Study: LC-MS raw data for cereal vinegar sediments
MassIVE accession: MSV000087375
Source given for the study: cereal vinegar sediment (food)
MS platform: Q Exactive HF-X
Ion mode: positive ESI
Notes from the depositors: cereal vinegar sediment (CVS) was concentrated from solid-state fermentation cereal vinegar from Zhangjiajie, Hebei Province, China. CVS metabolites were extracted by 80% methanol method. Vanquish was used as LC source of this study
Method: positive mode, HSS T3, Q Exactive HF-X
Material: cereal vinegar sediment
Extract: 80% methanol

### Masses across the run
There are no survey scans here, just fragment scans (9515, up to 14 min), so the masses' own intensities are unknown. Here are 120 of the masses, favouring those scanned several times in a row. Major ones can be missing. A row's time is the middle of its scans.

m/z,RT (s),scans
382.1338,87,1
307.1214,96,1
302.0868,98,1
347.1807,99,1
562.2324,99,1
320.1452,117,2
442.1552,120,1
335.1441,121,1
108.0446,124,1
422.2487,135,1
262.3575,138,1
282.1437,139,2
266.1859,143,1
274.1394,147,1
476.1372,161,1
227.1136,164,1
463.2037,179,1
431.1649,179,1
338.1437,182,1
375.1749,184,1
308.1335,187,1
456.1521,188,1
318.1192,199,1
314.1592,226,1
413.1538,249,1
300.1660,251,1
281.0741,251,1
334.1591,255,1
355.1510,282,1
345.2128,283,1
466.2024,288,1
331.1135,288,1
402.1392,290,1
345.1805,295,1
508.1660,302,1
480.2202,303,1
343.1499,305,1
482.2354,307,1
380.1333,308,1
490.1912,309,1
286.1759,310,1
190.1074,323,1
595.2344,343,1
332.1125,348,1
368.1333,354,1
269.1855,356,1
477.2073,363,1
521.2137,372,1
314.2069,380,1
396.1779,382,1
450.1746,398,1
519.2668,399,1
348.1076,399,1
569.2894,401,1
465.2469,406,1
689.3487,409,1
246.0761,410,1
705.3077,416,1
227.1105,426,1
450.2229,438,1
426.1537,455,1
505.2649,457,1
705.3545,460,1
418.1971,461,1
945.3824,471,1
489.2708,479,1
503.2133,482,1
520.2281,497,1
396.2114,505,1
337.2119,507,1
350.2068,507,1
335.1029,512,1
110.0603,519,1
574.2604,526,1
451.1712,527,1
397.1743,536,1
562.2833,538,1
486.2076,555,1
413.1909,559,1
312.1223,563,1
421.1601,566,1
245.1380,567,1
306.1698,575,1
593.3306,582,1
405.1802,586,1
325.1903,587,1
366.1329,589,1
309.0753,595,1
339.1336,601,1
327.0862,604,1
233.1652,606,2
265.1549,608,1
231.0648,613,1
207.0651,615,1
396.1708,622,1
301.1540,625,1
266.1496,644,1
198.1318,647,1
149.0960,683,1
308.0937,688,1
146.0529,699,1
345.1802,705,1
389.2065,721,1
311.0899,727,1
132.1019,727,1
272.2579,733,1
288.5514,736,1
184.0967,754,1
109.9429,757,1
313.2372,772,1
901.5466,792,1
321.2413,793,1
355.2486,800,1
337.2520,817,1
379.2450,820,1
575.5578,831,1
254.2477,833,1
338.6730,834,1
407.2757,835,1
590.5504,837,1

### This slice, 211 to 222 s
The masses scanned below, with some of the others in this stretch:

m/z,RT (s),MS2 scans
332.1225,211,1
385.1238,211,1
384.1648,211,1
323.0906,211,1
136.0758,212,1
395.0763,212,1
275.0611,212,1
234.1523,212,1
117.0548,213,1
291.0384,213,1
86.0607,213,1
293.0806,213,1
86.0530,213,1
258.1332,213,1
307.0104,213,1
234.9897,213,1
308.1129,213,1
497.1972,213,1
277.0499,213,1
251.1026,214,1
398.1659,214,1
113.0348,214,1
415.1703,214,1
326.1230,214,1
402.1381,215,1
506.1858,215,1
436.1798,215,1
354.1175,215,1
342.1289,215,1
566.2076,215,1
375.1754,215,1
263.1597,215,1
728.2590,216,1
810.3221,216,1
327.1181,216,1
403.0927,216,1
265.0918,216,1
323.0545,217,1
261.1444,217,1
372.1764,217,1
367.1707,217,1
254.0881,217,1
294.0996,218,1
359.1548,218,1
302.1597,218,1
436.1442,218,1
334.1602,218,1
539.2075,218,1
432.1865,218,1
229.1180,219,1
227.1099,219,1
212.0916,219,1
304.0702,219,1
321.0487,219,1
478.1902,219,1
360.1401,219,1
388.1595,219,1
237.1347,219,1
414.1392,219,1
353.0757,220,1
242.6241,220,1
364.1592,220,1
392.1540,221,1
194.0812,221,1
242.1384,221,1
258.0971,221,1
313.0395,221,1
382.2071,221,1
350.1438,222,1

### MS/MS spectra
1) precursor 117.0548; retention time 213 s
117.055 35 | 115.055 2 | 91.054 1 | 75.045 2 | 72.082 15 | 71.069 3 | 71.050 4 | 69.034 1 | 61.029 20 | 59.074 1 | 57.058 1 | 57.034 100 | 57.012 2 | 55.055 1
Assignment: Likely formula C5H8O3 ([M+H]+, ion C5H9O3+). (p = 0.75).
Peaks: 117.055: C5H9O3+ (precursor); 61.029: C2H5O2+; 57.034: C3H5O+

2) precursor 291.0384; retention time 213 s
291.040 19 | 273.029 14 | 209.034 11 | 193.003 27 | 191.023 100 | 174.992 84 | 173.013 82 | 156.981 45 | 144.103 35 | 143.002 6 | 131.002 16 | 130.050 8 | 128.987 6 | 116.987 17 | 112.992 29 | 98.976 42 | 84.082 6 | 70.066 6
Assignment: Reads as metal adduct ion. (p = 0.60)

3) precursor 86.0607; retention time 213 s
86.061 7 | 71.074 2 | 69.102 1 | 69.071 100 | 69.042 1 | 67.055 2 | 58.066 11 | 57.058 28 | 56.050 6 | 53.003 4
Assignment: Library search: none. Formula: undetermined. Losses from the precursor: CO to 58.066.

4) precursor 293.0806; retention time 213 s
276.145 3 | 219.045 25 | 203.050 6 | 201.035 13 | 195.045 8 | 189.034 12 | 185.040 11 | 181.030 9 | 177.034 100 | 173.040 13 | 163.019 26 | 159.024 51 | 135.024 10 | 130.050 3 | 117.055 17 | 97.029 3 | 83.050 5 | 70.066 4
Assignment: Tentative composition C18H13O4+. (p = 0.87).
Peaks: 195.045: C13H7O2+

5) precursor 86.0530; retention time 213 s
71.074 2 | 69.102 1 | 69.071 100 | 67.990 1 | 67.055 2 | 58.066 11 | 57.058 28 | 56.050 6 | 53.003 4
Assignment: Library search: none. Formula: undetermined.

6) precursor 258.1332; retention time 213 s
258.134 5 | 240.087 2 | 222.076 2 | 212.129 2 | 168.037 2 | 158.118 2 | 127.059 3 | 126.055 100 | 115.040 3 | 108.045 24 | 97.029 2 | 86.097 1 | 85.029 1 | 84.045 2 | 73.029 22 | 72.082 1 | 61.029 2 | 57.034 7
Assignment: Ion formula C12H20NO5+; adduct and structure open. (p = 1.00).
Peaks: 258.134: C12H20NO5+ (precursor); 126.055: C6H8NO2+; 108.045: C6H6NO+; 73.029: C3H5O2+; 57.034: C3H5O+

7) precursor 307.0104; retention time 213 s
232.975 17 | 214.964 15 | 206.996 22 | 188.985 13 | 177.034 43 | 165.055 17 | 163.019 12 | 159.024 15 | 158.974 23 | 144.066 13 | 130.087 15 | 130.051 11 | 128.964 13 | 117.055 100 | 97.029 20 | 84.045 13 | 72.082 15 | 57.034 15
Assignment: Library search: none. Formula: undetermined. By mass alone: 97.029 C5H5O2+, 84.045 C4H6NO+, 72.082 C4H10N+, 57.034 C3H5O+.

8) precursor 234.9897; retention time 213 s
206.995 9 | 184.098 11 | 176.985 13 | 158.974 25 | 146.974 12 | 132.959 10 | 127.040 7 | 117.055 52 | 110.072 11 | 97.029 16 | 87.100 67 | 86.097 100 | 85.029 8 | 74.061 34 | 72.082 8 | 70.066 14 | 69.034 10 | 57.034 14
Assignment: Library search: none. Formula: undetermined. By mass alone: 127.040 C6H7O3+, 97.029 C5H5O2+, 85.029 C4H5O2+, 69.034 C4H5O+.

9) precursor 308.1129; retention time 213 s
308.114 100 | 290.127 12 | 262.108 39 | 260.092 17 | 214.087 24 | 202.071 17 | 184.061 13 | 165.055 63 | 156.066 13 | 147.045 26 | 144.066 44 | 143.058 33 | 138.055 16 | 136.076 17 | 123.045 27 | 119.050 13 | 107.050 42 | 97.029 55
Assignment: Ion formula C15H18NO6+; adduct and structure open. (p = 1.00). Likely class: Carboxylic acids and derivatives.
Peaks: 308.114: C15H18NO6+ (precursor); 262.108: C14H16NO4+; 260.092: C14H14NO4+; 214.087: C13H12NO2+; 202.071: C8H12NO5+; 184.061: C8H10NO4+; 165.055: C9H9O3+; 156.066: C7H10NO3+; 147.045: C9H7O2+; 144.066: C6H10NO3+; 138.055: C7H8NO2+; 136.076: C8H10NO+; 123.045: C7H7O2+; 119.050: C8H7O+; 107.050: C7H7O+; 97.029: C5H5O2+

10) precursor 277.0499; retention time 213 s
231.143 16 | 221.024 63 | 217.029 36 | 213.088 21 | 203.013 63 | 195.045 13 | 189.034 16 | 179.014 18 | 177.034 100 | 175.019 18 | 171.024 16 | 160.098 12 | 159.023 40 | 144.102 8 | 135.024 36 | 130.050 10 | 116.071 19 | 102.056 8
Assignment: Reads as metal adduct ion. (p = 0.55)

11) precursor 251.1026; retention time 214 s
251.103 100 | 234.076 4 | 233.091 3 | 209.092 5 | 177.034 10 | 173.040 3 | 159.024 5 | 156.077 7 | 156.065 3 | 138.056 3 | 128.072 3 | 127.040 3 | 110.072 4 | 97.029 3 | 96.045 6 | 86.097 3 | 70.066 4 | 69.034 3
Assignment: Tentative composition C12H15N2O4+. (p = 0.58).
Peaks: 251.103: C12H15N2O4+ (precursor); 234.076: C12H12NO4+; 209.092: C10H13N2O3+; 138.056: C7H8NO2+; 128.072: C6H10NO2+; 127.040: C6H7O3+; 97.029: C5H5O2+; 96.045: C5H6NO+; 70.066: C4H8N+; 69.034: C4H5O+

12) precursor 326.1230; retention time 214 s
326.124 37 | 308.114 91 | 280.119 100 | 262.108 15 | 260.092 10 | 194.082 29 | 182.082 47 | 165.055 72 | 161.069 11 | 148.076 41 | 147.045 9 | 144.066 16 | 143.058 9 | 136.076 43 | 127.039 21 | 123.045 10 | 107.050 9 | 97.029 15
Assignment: Ion formula C15H20NO7+; adduct and structure open. (p = 1.00).
Peaks: 326.124: C15H20NO7+ (precursor); 308.114: C15H18NO6+; 280.119: C14H18NO5+; 262.108: C14H16NO4+; 260.092: C14H14NO4+; 194.082: C10H12NO3+; 182.082: C9H12NO3+; 165.055: C9H9O3+; 148.076: C9H10NO+; 147.045: C9H7O2+; 144.066: C6H10NO3+; 136.076: C8H10NO+; 127.039: C6H7O3+; 123.045: C7H7O2+; 107.050: C7H7O+; 97.029: C5H5O2+

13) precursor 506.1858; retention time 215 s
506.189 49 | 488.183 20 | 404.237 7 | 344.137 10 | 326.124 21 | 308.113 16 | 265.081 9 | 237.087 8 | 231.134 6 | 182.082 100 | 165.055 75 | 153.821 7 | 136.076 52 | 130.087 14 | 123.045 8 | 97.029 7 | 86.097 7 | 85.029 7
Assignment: Likely formula C21H31NO13 ([M+H]+, ion C21H32NO13+). (p = 0.94). Likely class: Carboxylic acids and derivatives.
Peaks: 506.189: C21H32NO13+ (precursor); 326.124: C15H20NO7+; 182.082: C9H12NO3+; 165.055: C9H9O3+; 136.076: C8H10NO+; 130.087: C6H12NO2+; 123.045: C7H7O2+; 97.029: C5H5O2+; 86.097: C5H12N+; 85.029: C4H5O2+

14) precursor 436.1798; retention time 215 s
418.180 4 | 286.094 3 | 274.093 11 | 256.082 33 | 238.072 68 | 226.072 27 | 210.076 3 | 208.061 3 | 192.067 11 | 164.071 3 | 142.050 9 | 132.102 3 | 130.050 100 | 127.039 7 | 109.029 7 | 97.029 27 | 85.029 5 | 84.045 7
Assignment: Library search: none. Ranked ion formulas (unconfirmed): C18H30NO11+, score 0.43. By mass alone: 142.050 C6H8NO3+, 130.050 C5H8NO3+, 127.039 C6H7O3+, 109.029 C6H5O2+, 97.029 C5H5O2+, 85.029 C4H5O2+, 84.045 C4H6NO+.

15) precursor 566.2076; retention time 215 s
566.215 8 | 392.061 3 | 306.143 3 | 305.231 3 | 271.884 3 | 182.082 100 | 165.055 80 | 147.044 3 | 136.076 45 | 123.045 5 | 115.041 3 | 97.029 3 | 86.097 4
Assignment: The ion is best explained as C23H36NO15+.
Peaks: 566.215: C23H36NO15+ (precursor); 182.082: C9H12NO3+; 165.055: C9H9O3+; 123.045: C7H7O2+

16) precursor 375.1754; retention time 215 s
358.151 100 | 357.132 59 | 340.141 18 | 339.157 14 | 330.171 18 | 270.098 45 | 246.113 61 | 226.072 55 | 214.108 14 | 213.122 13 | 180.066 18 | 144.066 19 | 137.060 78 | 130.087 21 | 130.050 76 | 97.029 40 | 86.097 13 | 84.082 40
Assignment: Tentative composition C16H27N2O8+. Another ion of the same compound would help confirm this. (p = 0.85).
Peaks: 358.151: C16H24NO8+; 340.141: C16H22NO7+; 339.157: C16H23N2O6+; 270.098: C12H16NO6+; 246.113: C14H16NO3+; 226.072: C10H12NO5+; 214.108: C10H16NO4+; 180.066: C9H10NO3+; 144.066: C6H10NO3+; 137.060: C8H9O2+; 130.087: C6H12NO2+; 130.050: C5H8NO3+; 97.029: C5H5O2+; 86.097: C5H12N+; 84.082: C5H10N+

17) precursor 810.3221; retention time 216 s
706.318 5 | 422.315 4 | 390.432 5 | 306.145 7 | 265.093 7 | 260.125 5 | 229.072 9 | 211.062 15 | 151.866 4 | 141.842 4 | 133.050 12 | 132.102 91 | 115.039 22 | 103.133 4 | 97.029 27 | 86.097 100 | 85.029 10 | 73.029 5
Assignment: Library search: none. Formula: undetermined. By mass alone: 132.102 C6H14NO2+, 115.039 C5H7O3+, 97.029 C5H5O2+, 86.097 C5H12N+, 85.029 C4H5O2+, 73.029 C3H5O2+. Commonly read as 86.097 (leucine or isoleucine immonium), though other structures fit.

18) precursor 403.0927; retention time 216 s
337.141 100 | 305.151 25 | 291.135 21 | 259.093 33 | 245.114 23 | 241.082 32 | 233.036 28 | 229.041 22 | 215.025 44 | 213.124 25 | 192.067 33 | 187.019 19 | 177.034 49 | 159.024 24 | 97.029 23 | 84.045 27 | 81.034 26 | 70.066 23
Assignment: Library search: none. Formula: undetermined. By mass alone: 97.029 C5H5O2+, 84.045 C4H6NO+, 81.034 C5H5O+, 70.066 C4H8N+. Commonly read as 84.045 (glutamate or glutamine fragment), 70.066 (proline immonium), though other structures fit.

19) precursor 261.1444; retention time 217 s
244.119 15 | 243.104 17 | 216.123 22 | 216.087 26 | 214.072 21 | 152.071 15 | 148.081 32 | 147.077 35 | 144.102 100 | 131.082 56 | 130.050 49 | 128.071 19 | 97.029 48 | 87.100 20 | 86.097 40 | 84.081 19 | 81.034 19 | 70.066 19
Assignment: Ion formula C11H21N2O5+; adduct and structure open. (p = 0.95). Likely class: Carboxylic acids and derivatives.
Peaks: 244.119: C11H18NO5+; 216.087: C9H14NO5+; 152.071: C8H10NO2+; 147.077: C5H11N2O3+; 144.102: C7H14NO2+; 131.082: C5H11N2O2+; 130.050: C5H8NO3+; 128.071: C6H10NO2+; 97.029: C5H5O2+; 86.097: C5H12N+; 84.081: C5H10N+; 81.034: C5H5O+; 70.066: C4H8N+

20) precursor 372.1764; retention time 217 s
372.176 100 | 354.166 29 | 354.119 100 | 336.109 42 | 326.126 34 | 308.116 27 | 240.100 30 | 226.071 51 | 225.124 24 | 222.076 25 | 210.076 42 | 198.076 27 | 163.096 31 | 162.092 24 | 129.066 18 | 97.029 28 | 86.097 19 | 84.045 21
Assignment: Tentative composition C16H26N3O7+. This spectrum alone may not be enough to confirm it. (p = 0.52).
Peaks: 372.176: C16H26N3O7+ (precursor); 354.166: C16H24N3O6+; 240.100: C10H14N3O4+; 225.124: C11H17N2O3+; 222.076: C11H12NO4+; 210.076: C10H12NO4+; 162.092: C10H12NO+; 129.066: C5H9N2O2+; 97.029: C5H5O2+; 86.097: C5H12N+; 84.045: C4H6NO+

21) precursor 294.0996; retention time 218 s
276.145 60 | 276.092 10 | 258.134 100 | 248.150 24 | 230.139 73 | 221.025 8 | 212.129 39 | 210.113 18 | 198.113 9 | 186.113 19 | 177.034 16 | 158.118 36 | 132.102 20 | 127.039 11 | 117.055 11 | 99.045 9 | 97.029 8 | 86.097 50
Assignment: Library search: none. Formula: undetermined. Losses from the precursor: H2O to 276.092. By mass alone: 158.118 C8H16NO2+, 132.102 C6H14NO2+, 127.039 C6H7O3+, 117.055 C5H9O3+, 99.045 C5H7O2+, 97.029 C5H5O2+, 86.097 C5H12N+. Commonly read as 86.097 (leucine or isoleucine immonium), though other structures fit.

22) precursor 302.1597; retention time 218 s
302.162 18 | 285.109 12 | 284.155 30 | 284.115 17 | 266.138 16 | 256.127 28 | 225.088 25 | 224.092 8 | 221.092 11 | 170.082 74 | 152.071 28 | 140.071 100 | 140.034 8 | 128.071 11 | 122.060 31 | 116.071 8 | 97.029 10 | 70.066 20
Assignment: Likely formula C14H23NO6 ([M+H]+, ion C14H24NO6+). (p = 0.81).
Peaks: 302.162: C14H24NO6+ (precursor); 224.092: C11H14NO4+; 170.082: C8H12NO3+; 152.071: C8H10NO2+; 140.071: C7H10NO2+; 140.034: C6H6NO3+; 128.071: C6H10NO2+; 122.060: C7H8NO+; 116.071: C5H10NO2+; 97.029: C5H5O2+; 70.066: C4H8N+

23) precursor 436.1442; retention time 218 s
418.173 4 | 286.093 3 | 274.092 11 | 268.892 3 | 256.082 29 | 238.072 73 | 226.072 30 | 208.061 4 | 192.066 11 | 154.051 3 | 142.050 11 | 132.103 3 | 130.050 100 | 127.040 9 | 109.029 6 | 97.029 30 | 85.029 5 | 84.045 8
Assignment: Ion formula C17H26NO12+; adduct and structure open. (p = 0.94).
Peaks: 256.082: C11H14NO6+; 238.072: C11H12NO5+; 226.072: C10H12NO5+; 208.061: C10H10NO4+; 192.066: C10H10NO3+; 142.050: C6H8NO3+; 130.050: C5H8NO3+; 127.040: C6H7O3+; 109.029: C6H5O2+; 97.029: C5H5O2+; 85.029: C4H5O2+; 84.045: C4H6NO+

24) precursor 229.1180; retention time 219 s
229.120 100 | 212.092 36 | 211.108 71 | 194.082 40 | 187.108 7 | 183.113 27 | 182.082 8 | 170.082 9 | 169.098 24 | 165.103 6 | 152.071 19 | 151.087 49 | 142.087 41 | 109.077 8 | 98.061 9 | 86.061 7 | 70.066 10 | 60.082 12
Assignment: Ion formula C10H17N2O4+; adduct and structure open. (p = 1.00).
Peaks: 229.120: C10H17N2O4+ (precursor); 212.092: C10H14NO4+; 211.108: C10H15N2O3+; 194.082: C10H12NO3+; 187.108: C8H15N2O3+; 183.113: C9H15N2O2+; 182.082: C9H12NO3+; 170.082: C8H12NO3+; 169.098: C8H13N2O2+; 165.103: C9H13N2O+; 152.071: C8H10NO2+; 151.087: C8H11N2O+; 142.087: C7H12NO2+; 109.077: C6H9N2+; 98.061: C5H8NO+; 86.061: C4H8NO+; 70.066: C4H8N+; 60.082: C3H10N+

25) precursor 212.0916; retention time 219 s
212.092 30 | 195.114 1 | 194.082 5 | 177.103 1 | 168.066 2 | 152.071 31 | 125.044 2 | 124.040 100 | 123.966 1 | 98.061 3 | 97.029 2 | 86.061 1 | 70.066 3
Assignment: Ion formula C10H14NO4+; adduct and structure open. (p = 1.00).
Peaks: 212.092: C10H14NO4+ (precursor); 194.082: C10H12NO3+; 152.071: C8H10NO2+; 124.040: C6H6NO2+

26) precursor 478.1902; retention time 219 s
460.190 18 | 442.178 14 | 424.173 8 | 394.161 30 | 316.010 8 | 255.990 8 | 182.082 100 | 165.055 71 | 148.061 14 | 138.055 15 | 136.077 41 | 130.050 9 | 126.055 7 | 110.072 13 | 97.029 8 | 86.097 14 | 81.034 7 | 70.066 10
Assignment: Tentative composition C20H32NO12+. (p = 0.74).
Peaks: 182.082: C9H12NO3+; 165.055: C9H9O3+; 148.061: C5H10NO4+; 138.055: C7H8NO2+; 136.077: C8H10NO+; 130.050: C5H8NO3+; 126.055: C6H8NO2+; 97.029: C5H5O2+; 86.097: C5H12N+; 81.034: C5H5O+; 70.066: C4H8N+

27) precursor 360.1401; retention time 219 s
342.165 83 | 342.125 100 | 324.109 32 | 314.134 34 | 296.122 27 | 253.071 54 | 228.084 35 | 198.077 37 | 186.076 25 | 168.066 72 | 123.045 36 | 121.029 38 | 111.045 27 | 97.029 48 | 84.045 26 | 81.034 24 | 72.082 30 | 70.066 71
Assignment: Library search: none. Formula: undetermined. By mass alone: 168.066 C8H10NO3+, 123.045 C7H7O2+, 111.045 C6H7O2+, 97.029 C5H5O2+, 84.045 C4H6NO+, 81.034 C5H5O+, 72.082 C4H10N+, 70.066 C4H8N+. Commonly read as 84.045 (glutamate or glutamine fragment), 70.066 (proline immonium), though other structures fit.

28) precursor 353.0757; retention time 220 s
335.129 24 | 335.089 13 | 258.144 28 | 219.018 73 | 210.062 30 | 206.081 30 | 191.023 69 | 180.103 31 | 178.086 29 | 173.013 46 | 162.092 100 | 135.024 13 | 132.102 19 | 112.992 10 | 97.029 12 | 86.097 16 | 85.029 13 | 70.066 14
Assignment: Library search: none. Formula: undetermined. Losses from the precursor: C6H10O5 to 191.023, C6H12O6 to 173.013. By mass alone: 132.102 C6H14NO2+, 97.029 C5H5O2+, 86.097 C5H12N+, 85.029 C4H5O2+, 70.066 C4H8N+. Commonly read as 86.097 (leucine or isoleucine immonium), though other structures fit.

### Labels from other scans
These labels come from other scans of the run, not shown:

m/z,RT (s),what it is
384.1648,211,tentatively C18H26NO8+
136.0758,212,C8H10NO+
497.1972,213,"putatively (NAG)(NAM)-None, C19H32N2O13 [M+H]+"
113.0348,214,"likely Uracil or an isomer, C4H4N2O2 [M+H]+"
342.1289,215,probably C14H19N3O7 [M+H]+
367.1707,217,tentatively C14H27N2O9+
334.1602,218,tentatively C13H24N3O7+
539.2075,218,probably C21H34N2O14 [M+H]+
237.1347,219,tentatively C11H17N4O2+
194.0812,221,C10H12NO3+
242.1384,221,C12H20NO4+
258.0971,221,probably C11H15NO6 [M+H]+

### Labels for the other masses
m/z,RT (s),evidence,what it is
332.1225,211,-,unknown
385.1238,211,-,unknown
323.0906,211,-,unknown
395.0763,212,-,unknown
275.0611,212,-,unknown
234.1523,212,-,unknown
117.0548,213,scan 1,probably C5H8O3 [M+H]+
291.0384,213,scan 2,probably a metal adduct ion
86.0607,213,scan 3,unknown
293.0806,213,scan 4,tentatively C18H13O4+
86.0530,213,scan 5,unknown
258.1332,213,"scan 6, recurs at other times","C12H20NO5+ (perhaps background, or a peak's tail)"
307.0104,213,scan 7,unknown
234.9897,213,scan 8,unknown
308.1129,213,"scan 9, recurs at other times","C15H18NO6+ (perhaps background, or a peak's tail)"
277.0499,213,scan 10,probably a metal adduct ion
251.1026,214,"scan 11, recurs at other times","tentatively C12H15N2O4+ (perhaps background, or a peak's tail)"
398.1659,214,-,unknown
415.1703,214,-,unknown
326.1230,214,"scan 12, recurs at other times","C15H20NO7+ (perhaps background, or a peak's tail)"
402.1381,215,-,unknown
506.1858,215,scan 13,probably C21H31NO13 [M+H]+
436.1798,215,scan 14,unknown
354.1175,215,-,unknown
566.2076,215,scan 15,C23H36NO15+
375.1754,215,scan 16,tentatively C16H27N2O8+
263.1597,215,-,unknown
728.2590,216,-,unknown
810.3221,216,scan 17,unknown
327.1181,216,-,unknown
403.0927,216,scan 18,unknown
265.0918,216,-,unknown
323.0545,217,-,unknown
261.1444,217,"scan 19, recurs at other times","C11H21N2O5+ (perhaps background, or a peak's tail)"
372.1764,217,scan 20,tentatively C16H26N3O7+
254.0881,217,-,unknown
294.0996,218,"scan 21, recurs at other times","unknown (perhaps background, or a peak's tail)"
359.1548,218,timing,probably [M+NH4]+ of the molecule that gives 342.1289 (C14H19N3O7)
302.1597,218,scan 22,probably C14H23NO6 [M+H]+
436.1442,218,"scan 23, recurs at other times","C17H26NO12+ (perhaps background, or a peak's tail)"
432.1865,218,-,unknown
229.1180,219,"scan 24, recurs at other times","C10H17N2O4+ (perhaps background, or a peak's tail)"
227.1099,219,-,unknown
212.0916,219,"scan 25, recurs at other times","C10H14NO4+ (perhaps background, or a peak's tail)"
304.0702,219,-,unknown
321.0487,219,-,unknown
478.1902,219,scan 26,tentatively C20H32NO12+
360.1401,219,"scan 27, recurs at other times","unknown (perhaps background, or a peak's tail)"
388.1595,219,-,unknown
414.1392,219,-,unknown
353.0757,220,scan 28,unknown
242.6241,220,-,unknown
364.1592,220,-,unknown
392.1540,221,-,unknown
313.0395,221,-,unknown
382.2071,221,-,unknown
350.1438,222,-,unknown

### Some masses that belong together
- At 215 s, 2 masses probably come from one molecule, C14H19N3O7: 342.1289 [M+H]+ and 359.1548 [M+NH4]+.